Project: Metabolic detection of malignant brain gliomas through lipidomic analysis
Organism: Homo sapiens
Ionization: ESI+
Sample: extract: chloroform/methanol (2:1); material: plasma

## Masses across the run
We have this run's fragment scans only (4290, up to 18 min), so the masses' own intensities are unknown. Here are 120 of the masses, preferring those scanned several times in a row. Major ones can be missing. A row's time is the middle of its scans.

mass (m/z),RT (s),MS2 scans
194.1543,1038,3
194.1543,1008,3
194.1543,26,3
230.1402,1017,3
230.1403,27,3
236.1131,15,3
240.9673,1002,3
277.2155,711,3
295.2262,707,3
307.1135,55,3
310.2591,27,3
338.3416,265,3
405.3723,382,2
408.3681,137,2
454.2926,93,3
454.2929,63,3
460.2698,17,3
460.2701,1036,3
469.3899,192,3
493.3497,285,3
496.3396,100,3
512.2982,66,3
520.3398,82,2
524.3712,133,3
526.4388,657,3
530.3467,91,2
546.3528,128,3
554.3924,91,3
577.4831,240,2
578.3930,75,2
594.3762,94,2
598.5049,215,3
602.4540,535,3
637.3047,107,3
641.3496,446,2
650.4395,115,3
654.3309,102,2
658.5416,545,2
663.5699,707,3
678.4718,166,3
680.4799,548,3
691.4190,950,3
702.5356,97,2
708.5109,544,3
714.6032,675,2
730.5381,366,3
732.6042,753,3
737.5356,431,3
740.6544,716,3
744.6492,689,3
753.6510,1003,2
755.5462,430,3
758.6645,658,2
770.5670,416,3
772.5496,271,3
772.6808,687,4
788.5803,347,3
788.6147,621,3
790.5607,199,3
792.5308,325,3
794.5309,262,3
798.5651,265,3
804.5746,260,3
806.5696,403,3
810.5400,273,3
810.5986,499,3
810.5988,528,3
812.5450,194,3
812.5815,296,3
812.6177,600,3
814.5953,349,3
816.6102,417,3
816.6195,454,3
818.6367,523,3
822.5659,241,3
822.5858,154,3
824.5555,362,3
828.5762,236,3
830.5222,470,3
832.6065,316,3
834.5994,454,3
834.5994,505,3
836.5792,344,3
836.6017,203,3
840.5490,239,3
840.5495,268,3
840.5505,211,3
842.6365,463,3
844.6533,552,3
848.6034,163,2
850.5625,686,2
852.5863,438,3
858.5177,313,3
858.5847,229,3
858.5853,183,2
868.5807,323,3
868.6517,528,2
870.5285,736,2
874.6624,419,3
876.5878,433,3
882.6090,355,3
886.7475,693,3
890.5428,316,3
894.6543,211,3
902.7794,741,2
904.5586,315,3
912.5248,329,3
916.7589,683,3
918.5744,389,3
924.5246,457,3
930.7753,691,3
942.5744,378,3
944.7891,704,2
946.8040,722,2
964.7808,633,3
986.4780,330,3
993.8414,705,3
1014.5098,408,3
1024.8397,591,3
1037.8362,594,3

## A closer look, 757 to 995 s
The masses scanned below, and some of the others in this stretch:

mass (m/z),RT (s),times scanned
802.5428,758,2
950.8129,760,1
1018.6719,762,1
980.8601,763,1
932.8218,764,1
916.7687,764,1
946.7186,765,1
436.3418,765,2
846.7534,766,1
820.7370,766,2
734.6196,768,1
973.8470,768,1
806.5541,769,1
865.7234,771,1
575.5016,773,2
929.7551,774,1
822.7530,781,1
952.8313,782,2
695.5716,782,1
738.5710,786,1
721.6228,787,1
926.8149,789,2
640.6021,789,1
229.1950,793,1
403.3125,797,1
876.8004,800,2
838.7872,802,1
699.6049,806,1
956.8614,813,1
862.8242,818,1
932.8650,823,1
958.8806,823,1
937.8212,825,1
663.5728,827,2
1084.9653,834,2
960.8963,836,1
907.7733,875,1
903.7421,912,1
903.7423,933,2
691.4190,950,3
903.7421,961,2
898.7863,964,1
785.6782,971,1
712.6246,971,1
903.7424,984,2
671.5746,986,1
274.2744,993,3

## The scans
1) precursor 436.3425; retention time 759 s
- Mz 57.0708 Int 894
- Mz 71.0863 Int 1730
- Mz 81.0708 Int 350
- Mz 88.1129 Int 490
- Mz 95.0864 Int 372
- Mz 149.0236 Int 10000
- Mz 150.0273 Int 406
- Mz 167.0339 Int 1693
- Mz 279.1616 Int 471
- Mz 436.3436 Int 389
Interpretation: Likely formula C26H42O4 ([M+NH4]+, ion C26H46NO4+). Confidence 0.91. Likely class: Benzene and substituted derivatives.
Candidates for C26H42O4 [M+NH4]+, with the chance of each:
Dinonyl phthalate, CCCCCCCCCOC(=O)c1ccccc1C(=O)OCCCCCCCCC: 0.11
Octyl decyl phthalate, CCCCCCCCCCOC(=O)c1ccccc1C(=O)OCCCCCCCC: 0.05
1-O-heptyl 2-O-undecyl benzene-1,2-dicarboxylate, CCCCCCCCCCCOC(=O)c1ccccc1C(=O)OCCCCCCC: 0.04
bis(2-ethylheptyl) benzene-1,2-dicarboxylate, CCCCCC(CC)COC(=O)c1ccccc1C(=O)OCC(CC)CCCCC: 0.03
other: 0.77
Peak assignments:
m/z 57.0708 C4H9+
m/z 71.0863 C5H11+
m/z 149.0236 C8H5O3+
m/z 167.0339 C8H7O4+
m/z 279.1616 C16H23O4+
m/z 436.3436 C26H46NO4+ precursor

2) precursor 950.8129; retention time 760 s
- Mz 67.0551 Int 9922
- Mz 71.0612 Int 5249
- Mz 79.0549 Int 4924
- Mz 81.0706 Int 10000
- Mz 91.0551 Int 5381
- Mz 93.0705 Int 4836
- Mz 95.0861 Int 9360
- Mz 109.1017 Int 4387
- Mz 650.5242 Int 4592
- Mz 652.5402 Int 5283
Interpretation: Composition C61H108NO6+; not identified further. Confidence 0.95. Likely class: Glycerolipids. A better scan would help confirm this.
Peak assignments:
m/z 67.0551 C5H7+
m/z 79.0549 C6H7+
m/z 81.0706 C6H9+
m/z 91.0551 C7H7+
m/z 93.0705 C7H9+
m/z 95.0861 C7H11+
m/z 109.1017 C8H13+

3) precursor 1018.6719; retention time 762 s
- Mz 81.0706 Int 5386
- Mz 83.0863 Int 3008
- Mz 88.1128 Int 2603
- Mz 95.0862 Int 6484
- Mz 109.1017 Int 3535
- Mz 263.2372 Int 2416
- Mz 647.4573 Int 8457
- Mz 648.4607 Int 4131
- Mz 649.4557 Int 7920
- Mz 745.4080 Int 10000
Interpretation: Small ions: 109.1017 C8H13+, 95.0862 C7H11+, 88.1128 C5H14N+, 83.0863 C6H11+, 81.0706 C6H9+.

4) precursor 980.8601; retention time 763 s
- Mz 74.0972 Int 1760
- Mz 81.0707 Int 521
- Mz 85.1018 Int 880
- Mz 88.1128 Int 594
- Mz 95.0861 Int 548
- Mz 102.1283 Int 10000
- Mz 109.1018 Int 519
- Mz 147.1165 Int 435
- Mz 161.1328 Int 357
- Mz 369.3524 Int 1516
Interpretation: Tentative composition C63H114NO6+. A better scan would help confirm this. Confidence 0.79.
Peak assignments:
m/z 81.0707 C6H9+
m/z 85.1018 C6H13+
m/z 95.0861 C7H11+
m/z 109.1018 C8H13+
m/z 147.1165 C11H15+
m/z 369.3524 C27H45+

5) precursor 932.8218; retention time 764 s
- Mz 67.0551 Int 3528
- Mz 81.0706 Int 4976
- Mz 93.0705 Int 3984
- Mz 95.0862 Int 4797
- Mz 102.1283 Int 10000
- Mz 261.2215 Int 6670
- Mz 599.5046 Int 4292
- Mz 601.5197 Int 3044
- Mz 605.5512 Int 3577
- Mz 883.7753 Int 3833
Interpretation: Tentative composition C58H110NO7+. Confidence 0.59.
Peak assignments:
m/z 67.0551 C5H7+
m/z 81.0706 C6H9+
m/z 93.0705 C7H9+
m/z 95.0862 C7H11+
m/z 261.2215 C18H29O+
m/z 601.5197 C39H69O4+
m/z 605.5512 C39H73O4+
m/z 883.7753 C57H103O6+

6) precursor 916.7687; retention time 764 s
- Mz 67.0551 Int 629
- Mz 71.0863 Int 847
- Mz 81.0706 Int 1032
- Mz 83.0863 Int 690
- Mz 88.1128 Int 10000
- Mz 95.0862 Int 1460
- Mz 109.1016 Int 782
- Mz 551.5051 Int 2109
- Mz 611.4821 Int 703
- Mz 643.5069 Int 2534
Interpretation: Tentative composition C60H102NO5+. This ion alone may not settle the call. Confidence 0.62.
Peak assignments:
m/z 67.0551 C5H7+
m/z 71.0863 C5H11+
m/z 81.0706 C6H9+
m/z 83.0863 C6H11+
m/z 88.1128 C5H14N+
m/z 95.0862 C7H11+
m/z 109.1016 C8H13+
m/z 551.5051 C35H67O4+
m/z 643.5069 C44H67O3+

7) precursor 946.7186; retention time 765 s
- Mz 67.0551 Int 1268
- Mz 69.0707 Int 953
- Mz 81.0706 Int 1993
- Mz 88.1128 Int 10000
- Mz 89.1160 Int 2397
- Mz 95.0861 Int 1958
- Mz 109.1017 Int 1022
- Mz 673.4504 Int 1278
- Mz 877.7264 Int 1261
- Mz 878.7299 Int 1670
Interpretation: Tentative composition C52H100NO13+. The call may need more than this one scan. Confidence 0.66.
Peak assignments:
m/z 67.0551 C5H7+
m/z 69.0707 C5H9+
m/z 81.0706 C6H9+
m/z 88.1128 C5H14N+
m/z 95.0861 C7H11+
m/z 109.1017 C8H13+
m/z 673.4504 C36H65O11+

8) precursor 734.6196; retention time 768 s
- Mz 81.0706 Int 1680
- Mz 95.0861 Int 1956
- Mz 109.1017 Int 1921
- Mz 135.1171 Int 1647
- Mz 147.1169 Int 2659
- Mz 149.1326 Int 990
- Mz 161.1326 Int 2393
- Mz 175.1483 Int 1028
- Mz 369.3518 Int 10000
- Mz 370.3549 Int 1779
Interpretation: Small ions: 161.1326 C12H17+, 149.1326 C11H17+, 147.1169 C11H15+, 135.1171 C10H15+, 109.1017 C8H13+, 95.0861 C7H11+, 81.0706 C6H9+.

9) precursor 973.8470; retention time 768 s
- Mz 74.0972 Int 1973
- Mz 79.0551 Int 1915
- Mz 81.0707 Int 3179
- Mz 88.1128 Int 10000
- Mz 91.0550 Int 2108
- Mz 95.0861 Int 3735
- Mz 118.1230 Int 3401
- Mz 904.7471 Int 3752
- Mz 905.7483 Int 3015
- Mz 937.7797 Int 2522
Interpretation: Small ions: 118.1230 C6H16NO+, 95.0861 C7H11+, 91.0550 C7H7+, 88.1128 C5H14N+, 81.0707 C6H9+, 79.0551 C6H7+, 74.0972 C4H12N+. Possible markers: 91.0550 (benzyl or tropylium).

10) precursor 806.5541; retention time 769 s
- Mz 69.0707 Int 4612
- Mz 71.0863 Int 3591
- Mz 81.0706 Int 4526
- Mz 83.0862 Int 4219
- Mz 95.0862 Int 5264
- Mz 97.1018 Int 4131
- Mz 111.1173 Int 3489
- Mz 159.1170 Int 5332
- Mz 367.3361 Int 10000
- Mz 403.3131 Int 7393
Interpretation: Small ions: 159.1170 C12H15+, 111.1173 C8H15+, 97.1018 C7H13+, 95.0862 C7H11+, 83.0862 C6H11+, 81.0706 C6H9+, 71.0863 C5H11+, 69.0707 C5H9+.

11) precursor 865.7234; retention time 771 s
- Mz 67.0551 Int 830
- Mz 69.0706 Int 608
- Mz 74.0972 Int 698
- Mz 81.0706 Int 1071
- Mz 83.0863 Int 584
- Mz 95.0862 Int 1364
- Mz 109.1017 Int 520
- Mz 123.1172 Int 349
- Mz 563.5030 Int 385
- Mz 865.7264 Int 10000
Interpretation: Likely formula C54H98O6 ([M+Na]+, ion C54H98NaO6+). Confidence 0.92. Likely class: Glycerolipids.
Peak assignments:
m/z 67.0551 C5H7+
m/z 69.0706 C5H9+
m/z 81.0706 C6H9+
m/z 83.0863 C6H11+
m/z 95.0862 C7H11+
m/z 109.1017 C8H13+
m/z 123.1172 C9H15+
m/z 865.7264 C54H98NaO6+ precursor

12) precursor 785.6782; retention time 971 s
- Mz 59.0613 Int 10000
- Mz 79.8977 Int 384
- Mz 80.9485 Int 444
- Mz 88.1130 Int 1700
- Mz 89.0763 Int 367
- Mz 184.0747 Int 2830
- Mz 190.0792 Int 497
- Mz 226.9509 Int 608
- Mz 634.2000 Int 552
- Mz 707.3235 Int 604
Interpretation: Small ions: 88.1130 C5H14N+, 59.0613 C2H7N2+.

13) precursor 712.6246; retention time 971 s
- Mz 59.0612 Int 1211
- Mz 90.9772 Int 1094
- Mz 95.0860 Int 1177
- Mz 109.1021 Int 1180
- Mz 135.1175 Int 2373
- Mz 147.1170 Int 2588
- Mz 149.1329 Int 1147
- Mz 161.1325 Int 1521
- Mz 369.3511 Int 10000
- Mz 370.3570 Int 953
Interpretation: [M+NH4]+ of C46H78O4; a weak lead is CCCCCCCCC=CCCCCCCCC(=O)OC(=O)OC1CCC2(C)C(=CCC3C2CCC2(C)C(C(C)CCCC(C)C)CCC32)C1 or something close to it. Confidence 0.51. Likely class: Steroids and steroid derivatives.
Peak assignments:
m/z 95.0860 C7H11+
m/z 109.1021 C8H13+
m/z 135.1175 C10H15+
m/z 147.1170 C11H15+
m/z 149.1329 C11H17+
m/z 161.1325 C12H17+
m/z 369.3511 C27H45+

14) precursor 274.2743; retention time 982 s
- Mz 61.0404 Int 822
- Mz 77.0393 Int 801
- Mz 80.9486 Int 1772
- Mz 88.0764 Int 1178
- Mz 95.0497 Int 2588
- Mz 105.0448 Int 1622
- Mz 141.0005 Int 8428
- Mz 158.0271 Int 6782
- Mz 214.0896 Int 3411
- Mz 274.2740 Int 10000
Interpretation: Composition C16H36NO2+; not identified further. Much of the strong signal is not assigned to this ion.

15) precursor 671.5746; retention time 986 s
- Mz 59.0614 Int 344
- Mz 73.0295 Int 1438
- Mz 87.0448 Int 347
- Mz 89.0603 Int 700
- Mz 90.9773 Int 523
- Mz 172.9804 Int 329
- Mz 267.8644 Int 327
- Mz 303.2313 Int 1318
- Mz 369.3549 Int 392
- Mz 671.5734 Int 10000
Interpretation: A weak lead: CE 18:2, C45H76O2, [M+Na]+. A better scan would help confirm this. Confidence 0.67.
Peak assignments:
m/z 73.0295 C3H5O2+
m/z 87.0448 C4H7O2+
m/z 369.3549 C27H45+
m/z 671.5734 C45H76NaO2+ precursor

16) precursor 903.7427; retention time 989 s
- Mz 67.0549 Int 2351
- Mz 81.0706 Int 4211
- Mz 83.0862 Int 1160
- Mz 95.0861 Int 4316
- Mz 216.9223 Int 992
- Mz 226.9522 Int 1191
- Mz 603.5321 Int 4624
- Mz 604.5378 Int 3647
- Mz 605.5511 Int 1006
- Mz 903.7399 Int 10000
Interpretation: Tentative composition C57H100NaO6+.
Peak assignments:
m/z 67.0549 C5H7+
m/z 81.0706 C6H9+
m/z 83.0862 C6H11+
m/z 95.0861 C7H11+
m/z 603.5321 C37H72NaO4+
m/z 903.7399 C57H100NaO6+ precursor

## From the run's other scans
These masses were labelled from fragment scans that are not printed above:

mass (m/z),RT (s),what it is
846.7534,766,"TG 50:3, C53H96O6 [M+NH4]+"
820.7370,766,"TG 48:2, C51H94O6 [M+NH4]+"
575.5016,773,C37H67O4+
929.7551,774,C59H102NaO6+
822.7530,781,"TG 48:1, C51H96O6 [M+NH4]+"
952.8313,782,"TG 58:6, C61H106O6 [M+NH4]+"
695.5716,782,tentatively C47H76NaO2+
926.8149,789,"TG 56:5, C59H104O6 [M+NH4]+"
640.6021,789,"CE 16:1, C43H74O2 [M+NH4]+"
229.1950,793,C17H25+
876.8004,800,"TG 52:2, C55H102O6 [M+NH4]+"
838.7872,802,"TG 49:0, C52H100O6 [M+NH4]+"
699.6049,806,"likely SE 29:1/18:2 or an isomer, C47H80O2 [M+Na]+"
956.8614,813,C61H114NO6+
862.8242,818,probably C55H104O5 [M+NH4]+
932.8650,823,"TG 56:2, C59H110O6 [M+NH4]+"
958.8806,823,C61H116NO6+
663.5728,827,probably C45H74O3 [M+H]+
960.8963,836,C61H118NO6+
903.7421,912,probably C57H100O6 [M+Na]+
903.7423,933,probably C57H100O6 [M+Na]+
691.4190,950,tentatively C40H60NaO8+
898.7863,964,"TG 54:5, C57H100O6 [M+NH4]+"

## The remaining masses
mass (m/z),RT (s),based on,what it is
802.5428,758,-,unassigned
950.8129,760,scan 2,probably C61H108NO6+
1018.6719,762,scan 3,unassigned
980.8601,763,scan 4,tentatively C63H114NO6+
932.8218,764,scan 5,tentatively C58H110NO7+
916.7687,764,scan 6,tentatively C60H102NO5+
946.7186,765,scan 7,tentatively C52H100NO13+
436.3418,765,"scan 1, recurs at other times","probably C26H42O4 [M+NH4]+ (perhaps background, or a peak's tail)"
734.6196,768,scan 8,unassigned
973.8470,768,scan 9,unassigned
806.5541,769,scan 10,unassigned
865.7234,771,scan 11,probably C54H98O6 [M+Na]+
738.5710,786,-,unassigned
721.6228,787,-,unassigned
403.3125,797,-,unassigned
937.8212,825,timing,probably [M+Na]+ of the molecule that gives 932.8650 (TG 56:2)
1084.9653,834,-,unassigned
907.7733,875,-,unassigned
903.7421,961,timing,probably [M+Na]+ of the molecule that gives 898.7863 (TG 54:5)
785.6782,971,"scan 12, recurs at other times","unassigned (perhaps background, or a peak's tail)"
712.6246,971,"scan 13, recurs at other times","tentatively CCCCCCCCC=CCCCCCCCC(=O)OC(=O)OC1CCC2(C)C(=CCC3C2CCC2(C)C(C(C)CCCC(C)C)CCC32)C1 or an isomer, C46H78O4 [M+NH4]+ (perhaps background, or a peak's tail)"
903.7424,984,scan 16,tentatively C57H100NaO6+
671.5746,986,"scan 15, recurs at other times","tentatively CE 18:2, C45H76O2 [M+Na]+ (perhaps background, or a peak's tail)"
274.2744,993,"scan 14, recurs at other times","probably C16H36NO2+ (the spectrum may be mixed) (perhaps background, or a peak's tail)"

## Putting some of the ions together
- At 823 s, 2 masses probably come from one molecule, TG 56:2 (C59H110O6): 932.8650 [M+NH4]+ and 937.8212 [M+Na]+.
- At 964 s, 2 masses probably come from one molecule, TG 54:5 (C57H100O6): 898.7863 [M+NH4]+ and 903.7421 [M+Na]+.